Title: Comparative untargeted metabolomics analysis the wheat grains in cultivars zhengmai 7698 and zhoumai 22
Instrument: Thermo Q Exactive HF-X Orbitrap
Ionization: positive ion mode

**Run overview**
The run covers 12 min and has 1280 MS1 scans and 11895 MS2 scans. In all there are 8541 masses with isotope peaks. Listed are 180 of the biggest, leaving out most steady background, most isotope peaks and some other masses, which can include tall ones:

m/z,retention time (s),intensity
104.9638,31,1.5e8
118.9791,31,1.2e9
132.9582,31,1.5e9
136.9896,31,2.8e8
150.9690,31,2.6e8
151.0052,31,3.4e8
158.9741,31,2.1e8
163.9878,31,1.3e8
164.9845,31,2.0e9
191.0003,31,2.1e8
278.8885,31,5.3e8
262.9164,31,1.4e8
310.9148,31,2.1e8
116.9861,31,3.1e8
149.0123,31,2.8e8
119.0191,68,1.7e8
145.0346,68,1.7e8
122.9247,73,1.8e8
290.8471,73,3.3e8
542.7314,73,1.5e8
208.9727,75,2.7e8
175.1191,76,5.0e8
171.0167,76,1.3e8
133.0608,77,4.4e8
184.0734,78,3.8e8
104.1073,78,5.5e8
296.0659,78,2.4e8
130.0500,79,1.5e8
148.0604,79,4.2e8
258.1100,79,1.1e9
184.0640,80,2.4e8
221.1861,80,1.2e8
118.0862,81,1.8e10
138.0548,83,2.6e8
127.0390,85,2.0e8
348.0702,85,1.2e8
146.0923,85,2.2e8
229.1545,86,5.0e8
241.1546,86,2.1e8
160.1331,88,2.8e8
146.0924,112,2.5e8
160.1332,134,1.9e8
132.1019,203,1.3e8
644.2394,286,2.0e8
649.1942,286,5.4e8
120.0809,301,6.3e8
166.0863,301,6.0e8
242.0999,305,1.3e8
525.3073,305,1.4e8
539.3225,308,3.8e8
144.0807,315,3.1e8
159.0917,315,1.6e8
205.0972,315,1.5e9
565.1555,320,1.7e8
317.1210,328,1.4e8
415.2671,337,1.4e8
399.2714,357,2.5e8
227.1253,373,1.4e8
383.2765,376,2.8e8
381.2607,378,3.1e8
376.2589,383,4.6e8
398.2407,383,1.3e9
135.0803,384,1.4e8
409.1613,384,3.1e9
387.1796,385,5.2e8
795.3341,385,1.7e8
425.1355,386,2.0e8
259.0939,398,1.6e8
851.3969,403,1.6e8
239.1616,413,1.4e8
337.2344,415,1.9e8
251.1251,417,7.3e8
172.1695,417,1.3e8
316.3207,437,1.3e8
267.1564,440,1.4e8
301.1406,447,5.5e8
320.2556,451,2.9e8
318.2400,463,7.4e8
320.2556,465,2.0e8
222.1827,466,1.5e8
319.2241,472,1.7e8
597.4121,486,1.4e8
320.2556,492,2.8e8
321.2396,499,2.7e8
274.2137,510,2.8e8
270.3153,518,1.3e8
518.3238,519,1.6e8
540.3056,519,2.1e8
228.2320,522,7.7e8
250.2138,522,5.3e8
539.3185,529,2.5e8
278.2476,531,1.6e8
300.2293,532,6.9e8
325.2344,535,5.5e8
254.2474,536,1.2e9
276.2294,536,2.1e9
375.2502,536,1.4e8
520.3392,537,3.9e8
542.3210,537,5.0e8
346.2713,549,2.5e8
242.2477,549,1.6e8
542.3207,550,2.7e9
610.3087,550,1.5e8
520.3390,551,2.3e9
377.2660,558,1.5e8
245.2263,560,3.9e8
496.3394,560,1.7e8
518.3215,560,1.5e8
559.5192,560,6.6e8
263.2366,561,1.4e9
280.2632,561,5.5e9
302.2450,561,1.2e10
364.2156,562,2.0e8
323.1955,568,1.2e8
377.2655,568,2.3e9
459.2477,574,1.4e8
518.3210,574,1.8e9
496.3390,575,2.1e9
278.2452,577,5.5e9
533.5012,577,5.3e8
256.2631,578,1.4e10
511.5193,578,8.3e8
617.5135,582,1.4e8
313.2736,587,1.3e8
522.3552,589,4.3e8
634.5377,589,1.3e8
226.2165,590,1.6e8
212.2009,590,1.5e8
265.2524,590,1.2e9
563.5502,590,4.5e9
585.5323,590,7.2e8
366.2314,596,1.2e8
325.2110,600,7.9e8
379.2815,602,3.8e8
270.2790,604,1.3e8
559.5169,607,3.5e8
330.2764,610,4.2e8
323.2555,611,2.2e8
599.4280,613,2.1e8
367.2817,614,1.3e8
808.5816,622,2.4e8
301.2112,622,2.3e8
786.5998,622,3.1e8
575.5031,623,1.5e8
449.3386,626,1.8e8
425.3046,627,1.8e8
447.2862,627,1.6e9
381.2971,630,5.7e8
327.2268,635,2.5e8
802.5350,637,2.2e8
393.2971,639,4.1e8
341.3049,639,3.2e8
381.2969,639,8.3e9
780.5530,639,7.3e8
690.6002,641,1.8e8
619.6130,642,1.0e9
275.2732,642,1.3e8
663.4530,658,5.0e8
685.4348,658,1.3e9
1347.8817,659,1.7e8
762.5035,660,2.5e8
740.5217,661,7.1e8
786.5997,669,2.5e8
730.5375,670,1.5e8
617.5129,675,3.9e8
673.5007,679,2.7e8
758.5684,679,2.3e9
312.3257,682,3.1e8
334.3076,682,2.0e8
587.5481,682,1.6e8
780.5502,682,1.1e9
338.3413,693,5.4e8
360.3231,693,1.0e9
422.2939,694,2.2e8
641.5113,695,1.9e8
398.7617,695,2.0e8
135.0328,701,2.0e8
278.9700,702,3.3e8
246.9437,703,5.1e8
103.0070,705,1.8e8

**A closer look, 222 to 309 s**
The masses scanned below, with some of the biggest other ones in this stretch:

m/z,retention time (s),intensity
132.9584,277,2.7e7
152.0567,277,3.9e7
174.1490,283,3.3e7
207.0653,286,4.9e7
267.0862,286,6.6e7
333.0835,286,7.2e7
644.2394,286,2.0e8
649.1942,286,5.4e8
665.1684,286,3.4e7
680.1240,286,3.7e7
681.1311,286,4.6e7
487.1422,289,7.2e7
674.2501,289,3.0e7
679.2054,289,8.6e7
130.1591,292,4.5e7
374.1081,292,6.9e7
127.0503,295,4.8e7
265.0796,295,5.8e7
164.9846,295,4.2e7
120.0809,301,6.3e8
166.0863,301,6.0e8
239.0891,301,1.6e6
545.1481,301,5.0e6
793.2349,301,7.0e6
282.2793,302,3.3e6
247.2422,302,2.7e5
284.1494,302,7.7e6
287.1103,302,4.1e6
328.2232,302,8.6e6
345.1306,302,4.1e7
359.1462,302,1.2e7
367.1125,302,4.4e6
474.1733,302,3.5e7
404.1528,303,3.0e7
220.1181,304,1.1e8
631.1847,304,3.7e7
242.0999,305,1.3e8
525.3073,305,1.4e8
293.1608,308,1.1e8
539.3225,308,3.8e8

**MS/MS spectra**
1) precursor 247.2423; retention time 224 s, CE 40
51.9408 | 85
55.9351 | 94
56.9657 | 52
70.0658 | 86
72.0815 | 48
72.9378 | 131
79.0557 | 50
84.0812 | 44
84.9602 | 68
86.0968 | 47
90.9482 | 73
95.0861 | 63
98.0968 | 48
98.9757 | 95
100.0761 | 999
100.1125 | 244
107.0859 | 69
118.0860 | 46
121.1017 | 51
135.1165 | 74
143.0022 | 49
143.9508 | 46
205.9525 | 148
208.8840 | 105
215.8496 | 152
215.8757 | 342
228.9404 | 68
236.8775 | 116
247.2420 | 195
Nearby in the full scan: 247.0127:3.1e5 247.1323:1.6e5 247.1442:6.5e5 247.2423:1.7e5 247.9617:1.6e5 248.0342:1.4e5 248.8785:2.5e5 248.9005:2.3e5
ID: Ion formula probably C18H31+. Possibly formed in the source. The spectrum may be mixed.

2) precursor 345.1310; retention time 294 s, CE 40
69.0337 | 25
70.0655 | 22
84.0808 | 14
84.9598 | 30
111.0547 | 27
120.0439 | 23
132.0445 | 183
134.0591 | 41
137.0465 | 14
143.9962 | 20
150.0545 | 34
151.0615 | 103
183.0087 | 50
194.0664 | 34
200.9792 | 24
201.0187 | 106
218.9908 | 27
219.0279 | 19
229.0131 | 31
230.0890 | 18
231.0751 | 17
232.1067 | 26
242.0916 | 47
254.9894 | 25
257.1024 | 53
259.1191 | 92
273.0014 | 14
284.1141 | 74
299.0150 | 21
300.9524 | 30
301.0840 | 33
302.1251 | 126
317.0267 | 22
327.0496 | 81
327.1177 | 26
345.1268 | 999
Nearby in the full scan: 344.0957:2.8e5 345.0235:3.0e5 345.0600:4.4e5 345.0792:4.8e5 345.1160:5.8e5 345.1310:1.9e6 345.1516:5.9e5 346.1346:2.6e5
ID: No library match. No confident formula. Precursor loses HNCO to 302.1251. Fragments with one fitting formula: 84.0808 C5H10N+, 70.0655 C4H8N+, 69.0337 C4H5O+. The spectrum may be mixed.

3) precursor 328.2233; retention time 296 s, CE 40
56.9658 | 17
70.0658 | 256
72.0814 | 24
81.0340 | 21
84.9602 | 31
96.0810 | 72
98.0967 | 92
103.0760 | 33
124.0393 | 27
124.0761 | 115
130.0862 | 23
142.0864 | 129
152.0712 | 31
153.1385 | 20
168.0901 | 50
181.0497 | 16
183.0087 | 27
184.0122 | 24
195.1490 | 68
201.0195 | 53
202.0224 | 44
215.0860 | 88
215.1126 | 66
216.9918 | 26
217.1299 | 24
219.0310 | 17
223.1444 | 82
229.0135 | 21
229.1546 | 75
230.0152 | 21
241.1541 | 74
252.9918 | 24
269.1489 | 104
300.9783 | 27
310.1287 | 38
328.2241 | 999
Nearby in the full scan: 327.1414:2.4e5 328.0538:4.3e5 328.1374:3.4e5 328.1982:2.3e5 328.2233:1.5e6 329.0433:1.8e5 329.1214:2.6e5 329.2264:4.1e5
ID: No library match. Ranked ion formulas (unconfirmed): C16H30N3O4+, score 0.41. Fragments with one fitting formula: 153.1385 C9H17N2+, 152.0712 C8H10NO2+, 124.0761 C7H10NO+, 103.0760 C5H11O2+, 98.0967 C6H12N+, 96.0810 C6H10N+, 81.0340 C5H5O+, 72.0814 C4H10N+, 70.0658 C4H8N+.

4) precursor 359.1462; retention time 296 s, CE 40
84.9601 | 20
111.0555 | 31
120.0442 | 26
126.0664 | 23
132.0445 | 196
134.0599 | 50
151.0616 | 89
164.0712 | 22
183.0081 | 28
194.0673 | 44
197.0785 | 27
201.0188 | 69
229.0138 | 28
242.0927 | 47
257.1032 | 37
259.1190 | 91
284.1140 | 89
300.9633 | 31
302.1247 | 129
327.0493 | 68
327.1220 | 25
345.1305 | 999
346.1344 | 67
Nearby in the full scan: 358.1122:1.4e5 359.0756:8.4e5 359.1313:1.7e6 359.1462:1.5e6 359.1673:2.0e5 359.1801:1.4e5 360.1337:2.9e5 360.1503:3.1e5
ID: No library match. Ranked ion formulas (unconfirmed): C16H27N2O3S2+, score 0.11. The spectrum may be mixed.

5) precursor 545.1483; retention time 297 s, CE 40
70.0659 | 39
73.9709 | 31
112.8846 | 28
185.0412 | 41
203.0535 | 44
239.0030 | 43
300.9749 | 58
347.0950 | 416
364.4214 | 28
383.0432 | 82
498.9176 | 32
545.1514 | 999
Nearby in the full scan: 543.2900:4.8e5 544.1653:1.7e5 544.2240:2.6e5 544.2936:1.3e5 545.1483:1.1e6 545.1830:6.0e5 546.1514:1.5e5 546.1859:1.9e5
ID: C21H30NaO15+; most likely C21H30O15 as [M+Na]+. No structure assigned.
Peaks: 203.0535 C6H12NaO6+; 239.0030 C6H7O10+; 347.0950 C12H20NaO10+; 383.0432 C10H16NaO14+; 545.1514 C21H30NaO15+ precursor

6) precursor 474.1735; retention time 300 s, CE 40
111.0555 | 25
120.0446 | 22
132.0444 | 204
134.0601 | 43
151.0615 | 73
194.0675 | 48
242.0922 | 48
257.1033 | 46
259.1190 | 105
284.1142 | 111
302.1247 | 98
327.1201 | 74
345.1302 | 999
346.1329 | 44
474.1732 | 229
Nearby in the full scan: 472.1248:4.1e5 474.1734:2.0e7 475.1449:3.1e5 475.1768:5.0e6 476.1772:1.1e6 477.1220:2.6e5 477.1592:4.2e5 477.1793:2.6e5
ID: [M+H]+ of C20H23N7O7, probably Folinic acid, Nc1nc(=O)c2c([nH]1)NCC(CNc1ccc(C(=O)NC(CCC(=O)O)C(=O)O)cc1)N2C=O.
Ranked candidates for C20H23N7O7 [M+H]+: 71% Folinic acid, Nc1nc(=O)c2c([nH]1)NCC(CNc1ccc(C(=O)NC(CCC(=O)O)C(=O)O)cc1)N2C=O; 29% none of these
Peaks: 132.0444 C8H6NO+; 134.0601 C8H8NO+; 194.0675 C7H8N5O2+; 242.0922 C13H12N3O2+; 345.1302 C15H17N6O4+; 474.1732 C20H24N7O7+ precursor

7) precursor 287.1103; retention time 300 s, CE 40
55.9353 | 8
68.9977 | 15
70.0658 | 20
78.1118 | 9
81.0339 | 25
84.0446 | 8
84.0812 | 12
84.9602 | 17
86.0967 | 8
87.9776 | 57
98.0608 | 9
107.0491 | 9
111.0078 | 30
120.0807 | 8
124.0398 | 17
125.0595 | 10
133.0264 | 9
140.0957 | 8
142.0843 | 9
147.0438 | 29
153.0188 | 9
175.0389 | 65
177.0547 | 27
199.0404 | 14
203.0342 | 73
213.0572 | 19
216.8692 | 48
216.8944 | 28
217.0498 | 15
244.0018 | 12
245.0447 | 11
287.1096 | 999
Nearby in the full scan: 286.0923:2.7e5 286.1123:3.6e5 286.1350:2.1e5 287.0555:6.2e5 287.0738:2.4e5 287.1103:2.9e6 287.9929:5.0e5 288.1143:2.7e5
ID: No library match. No confident formula. Fragments with one fitting formula: 124.0398 C6H6NO2+, 120.0807 C8H10N+, 98.0608 C5H8NO+, 86.0967 C5H12N+, 84.0812 C5H10N+, 84.0446 C4H6NO+, 81.0339 C5H5O+, 70.0658 C4H8N+.

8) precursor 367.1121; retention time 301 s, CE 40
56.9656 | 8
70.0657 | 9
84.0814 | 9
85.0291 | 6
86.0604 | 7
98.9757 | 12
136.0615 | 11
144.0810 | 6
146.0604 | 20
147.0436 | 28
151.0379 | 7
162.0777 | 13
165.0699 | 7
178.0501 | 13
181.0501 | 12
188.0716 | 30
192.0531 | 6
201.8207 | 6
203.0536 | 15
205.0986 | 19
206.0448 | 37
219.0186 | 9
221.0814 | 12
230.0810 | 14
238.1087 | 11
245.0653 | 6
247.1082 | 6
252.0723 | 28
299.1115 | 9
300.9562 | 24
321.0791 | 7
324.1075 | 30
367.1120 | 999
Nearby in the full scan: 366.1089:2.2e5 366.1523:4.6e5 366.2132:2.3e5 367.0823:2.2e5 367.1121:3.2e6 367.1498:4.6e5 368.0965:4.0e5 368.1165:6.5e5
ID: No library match. No confident formula. Precursor loses HNCO to 324.1075. Fragments with one fitting formula: 162.0777 C7H8N5+, 144.0810 C10H10N+, 86.0604 C4H8NO+, 85.0291 C4H5O2+, 84.0814 C5H10N+, 70.0657 C4H8N+.

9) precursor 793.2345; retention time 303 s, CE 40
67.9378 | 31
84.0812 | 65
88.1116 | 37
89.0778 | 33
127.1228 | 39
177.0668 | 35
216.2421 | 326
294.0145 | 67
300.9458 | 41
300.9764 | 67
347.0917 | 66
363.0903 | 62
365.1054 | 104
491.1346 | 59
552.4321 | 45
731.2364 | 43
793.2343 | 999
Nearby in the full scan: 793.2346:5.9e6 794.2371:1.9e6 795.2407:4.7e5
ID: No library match. No confident formula. Fragments with one fitting formula: 127.1228 C7H15N2+, 88.1116 C5H14N+, 84.0812 C5H10N+.

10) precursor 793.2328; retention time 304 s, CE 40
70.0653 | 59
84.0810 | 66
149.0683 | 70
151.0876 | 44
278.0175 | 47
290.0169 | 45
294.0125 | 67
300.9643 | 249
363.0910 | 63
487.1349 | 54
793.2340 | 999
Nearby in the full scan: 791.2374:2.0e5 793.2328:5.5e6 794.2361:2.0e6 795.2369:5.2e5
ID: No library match. No confident formula. Fragments with one fitting formula: 151.0876 C8H11N2O+, 84.0810 C5H10N+, 70.0653 C4H8N+.

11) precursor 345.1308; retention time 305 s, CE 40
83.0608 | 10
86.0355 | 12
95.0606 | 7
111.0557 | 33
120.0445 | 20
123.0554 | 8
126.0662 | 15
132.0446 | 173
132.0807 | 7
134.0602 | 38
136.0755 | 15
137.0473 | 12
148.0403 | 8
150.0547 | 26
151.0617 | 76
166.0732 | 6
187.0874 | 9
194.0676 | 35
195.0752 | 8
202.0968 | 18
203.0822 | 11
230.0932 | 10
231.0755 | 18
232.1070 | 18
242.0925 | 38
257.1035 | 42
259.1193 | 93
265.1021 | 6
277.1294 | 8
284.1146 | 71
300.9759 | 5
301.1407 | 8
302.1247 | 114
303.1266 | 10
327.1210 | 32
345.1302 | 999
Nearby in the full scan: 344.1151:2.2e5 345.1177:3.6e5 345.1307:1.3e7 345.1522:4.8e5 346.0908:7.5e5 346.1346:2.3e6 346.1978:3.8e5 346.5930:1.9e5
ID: Appears at about the same time as scan 6, whose fragments include this mass, so it may be a piece broken off in the ion source. From this scan alone: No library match. Ranked ion formulas (unconfirmed): C15H17N6O4+, score 0.56. The first would be C15H16N6O4 as [M+H]+. Under C15H17N6O4+: fragment formulas: 327.1210 C15H15N6O3+, 302.1247 C14H16N5O3+, 301.1407 C14H17N6O2+, 284.1146 C14H14N5O2+, 277.1294 C13H17N4O3+, 259.1193 C13H15N4O2+, 257.1035 C13H13N4O2+, 242.0925 C13H12N3O2+, 230.0932 C12H12N3O2+, 203.0822 C11H11N2O2+, 194.0676 C7H8N5O2+, 187.0874 C11H11N2O+, 151.0617 C6H7N4O+, 150.0547 C8H8NO2+, 148.0403 C8H6NO2+, 136.0755 C8H10NO+, 134.0602 C8H8NO+, 132.0446 C8H6NO+, 126.0662 C5H8N3O+, 123.0554 C6H7N2O+, 120.0445 C7H6NO+, 111.0557 C5H7N2O+, 83.0608 C4H7N2+. Precursor loses H2O to 327.1210, HNCO to 302.1247.

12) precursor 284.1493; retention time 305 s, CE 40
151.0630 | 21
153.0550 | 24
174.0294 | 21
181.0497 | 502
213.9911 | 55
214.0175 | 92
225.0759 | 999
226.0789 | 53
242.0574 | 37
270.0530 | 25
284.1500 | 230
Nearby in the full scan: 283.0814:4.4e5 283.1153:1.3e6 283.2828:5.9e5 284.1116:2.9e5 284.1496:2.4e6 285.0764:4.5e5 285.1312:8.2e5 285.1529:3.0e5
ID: C14H22NO5+; most likely C14H22NO5 as [M]+. No structure assigned. Likely class: Benzene and substituted derivatives.
Ranked candidates for C14H22NO5 [M]+: 15% COc1cc(C(=O)OCC[N+](C)(C)C)cc(OC)c1O (in silico); 85% none of these
Peaks: 181.0497 C9H9O4+; 225.0759 C11H13O5+; 284.1500 C14H22NO5+ precursor

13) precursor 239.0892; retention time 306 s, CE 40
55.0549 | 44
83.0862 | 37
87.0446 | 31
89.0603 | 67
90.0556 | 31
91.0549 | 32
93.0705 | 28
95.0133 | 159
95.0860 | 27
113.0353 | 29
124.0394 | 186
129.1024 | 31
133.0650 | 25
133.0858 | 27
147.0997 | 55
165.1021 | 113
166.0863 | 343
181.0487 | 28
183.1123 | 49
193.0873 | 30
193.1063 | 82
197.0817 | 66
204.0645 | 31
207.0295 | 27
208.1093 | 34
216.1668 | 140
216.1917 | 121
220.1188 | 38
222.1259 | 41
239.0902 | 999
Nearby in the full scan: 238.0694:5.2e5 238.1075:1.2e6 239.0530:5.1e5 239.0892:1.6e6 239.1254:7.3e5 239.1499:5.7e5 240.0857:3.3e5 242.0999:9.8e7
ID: Ion formula probably C10H16NaO5+. This spectrum alone may not be enough to confirm it. The spectrum may be mixed.

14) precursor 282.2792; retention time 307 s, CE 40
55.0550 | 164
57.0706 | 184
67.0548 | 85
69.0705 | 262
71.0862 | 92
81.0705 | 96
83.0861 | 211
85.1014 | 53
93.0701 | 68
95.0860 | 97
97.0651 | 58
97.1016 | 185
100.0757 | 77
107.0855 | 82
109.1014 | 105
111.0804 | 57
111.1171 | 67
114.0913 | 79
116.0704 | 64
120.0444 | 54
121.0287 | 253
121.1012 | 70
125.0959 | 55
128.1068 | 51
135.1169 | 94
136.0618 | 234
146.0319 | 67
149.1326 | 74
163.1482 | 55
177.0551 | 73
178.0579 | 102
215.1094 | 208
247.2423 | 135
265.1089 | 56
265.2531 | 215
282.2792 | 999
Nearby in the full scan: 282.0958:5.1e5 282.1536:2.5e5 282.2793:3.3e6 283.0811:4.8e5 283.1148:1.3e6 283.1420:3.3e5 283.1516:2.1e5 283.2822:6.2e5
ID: Composition C18H36NO+; not identified further. Possibly formed in the source.
Peaks: 55.0550 C4H7+; 57.0706 C4H9+; 67.0548 C5H7+; 69.0705 C5H9+; 71.0862 C5H11+; 81.0705 C6H9+; 83.0861 C6H11+; 85.1014 C6H13+; 93.0701 C7H9+; 95.0860 C7H11+; 97.0651 C6H9O+; 97.1016 C7H13+; 100.0757 C5H10NO+; 107.0855 C8H11+; 109.1014 C8H13+; 111.0804 C7H11O+; 111.1171 C8H15+; 114.0913 C6H12NO+; 121.1012 C9H13+; 125.0959 C8H13O+; 128.1068 C7H14NO+; 135.1169 C10H15+; 149.1326 C11H17+; 247.2423 C18H31+; 265.2531 C18H33O+; 282.2792 C18H36NO+ precursor

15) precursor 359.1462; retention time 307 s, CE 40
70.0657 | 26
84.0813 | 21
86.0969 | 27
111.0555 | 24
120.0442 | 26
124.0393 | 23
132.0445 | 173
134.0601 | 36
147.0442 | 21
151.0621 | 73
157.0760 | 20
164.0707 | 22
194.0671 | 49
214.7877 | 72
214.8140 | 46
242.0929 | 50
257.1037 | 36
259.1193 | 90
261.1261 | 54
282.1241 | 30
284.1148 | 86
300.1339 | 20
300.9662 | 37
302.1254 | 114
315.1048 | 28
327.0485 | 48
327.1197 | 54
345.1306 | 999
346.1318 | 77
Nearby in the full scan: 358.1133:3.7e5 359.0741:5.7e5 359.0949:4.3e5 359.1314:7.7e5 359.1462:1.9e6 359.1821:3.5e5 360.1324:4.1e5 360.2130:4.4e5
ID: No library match. Ranked ion formulas (unconfirmed): C16H27N2O3S2+, score 0.09. The spectrum may be mixed.

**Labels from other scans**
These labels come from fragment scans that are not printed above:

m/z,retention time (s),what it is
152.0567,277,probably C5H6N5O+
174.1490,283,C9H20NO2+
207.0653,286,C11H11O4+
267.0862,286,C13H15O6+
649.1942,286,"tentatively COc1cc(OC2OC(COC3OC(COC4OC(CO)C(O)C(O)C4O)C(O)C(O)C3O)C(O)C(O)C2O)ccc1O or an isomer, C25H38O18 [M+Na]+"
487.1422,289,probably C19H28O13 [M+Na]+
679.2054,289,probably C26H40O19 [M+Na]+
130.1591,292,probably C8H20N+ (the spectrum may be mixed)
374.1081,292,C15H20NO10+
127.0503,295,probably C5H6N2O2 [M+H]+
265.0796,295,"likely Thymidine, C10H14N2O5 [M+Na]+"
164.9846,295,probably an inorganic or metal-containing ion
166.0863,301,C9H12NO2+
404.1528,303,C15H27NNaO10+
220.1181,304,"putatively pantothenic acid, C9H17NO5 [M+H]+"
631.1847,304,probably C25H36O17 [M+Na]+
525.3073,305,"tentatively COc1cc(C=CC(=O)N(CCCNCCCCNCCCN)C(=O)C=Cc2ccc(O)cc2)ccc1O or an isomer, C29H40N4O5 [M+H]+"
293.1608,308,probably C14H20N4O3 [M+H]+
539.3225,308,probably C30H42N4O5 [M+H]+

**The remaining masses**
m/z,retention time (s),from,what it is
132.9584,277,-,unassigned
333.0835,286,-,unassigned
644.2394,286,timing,probably [M+NH4]+ of the molecule that gives 649.1942 (C25H38O18)
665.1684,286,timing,probably [M+K]+ of the molecule that gives 649.1942 (C25H38O18)
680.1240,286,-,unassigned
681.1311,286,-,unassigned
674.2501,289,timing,probably [M+NH4]+ of the molecule that gives 679.2054 (C26H40O19)
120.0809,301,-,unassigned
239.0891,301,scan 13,tentatively C10H16NaO5+ (the spectrum may be mixed)
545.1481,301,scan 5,probably C21H30O15 [M+Na]+
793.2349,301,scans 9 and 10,unassigned
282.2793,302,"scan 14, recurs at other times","C18H36NO+ (perhaps background, or a peak's tail)"
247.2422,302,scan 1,tentatively C18H31+ (the spectrum may be mixed)
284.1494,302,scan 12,probably C14H22NO5 [M]+
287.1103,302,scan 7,unassigned
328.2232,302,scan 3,unassigned
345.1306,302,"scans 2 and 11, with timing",probably an in-source fragment of the molecule that gives 474.1733 (likely Folinic acid)
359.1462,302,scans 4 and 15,unassigned
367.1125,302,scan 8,unassigned
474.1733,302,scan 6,"likely Folinic acid, C20H23N7O7 [M+H]+"
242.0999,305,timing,probably [M+Na]+ of the molecule that gives 220.1181 (putatively pantothenic acid)

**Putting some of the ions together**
- At 286 s, 3 masses probably come from one molecule, tentatively COc1cc(OC2OC(COC3OC(COC4OC(CO)C(O)C(O)C4O)C(O)C(O)C3O)C(O)C(O)C2O)ccc1O or an isomer (C25H38O18): 649.1942 [M+Na]+, 644.2394 [M+NH4]+ and 665.1684 [M+K]+.
- At 289 s, 2 masses probably come from one molecule, C26H40O19: 679.2054 [M+Na]+ and 674.2501 [M+NH4]+.
- At 302 s, 2 masses probably come from one molecule, likely Folinic acid (C20H23N7O7): 474.1733 [M+H]+ and 345.1306 fragment.
- At 304 s, 2 masses probably come from one molecule, putatively pantothenic acid (C9H17NO5): 220.1181 [M+H]+ and 242.0999 [M+Na]+.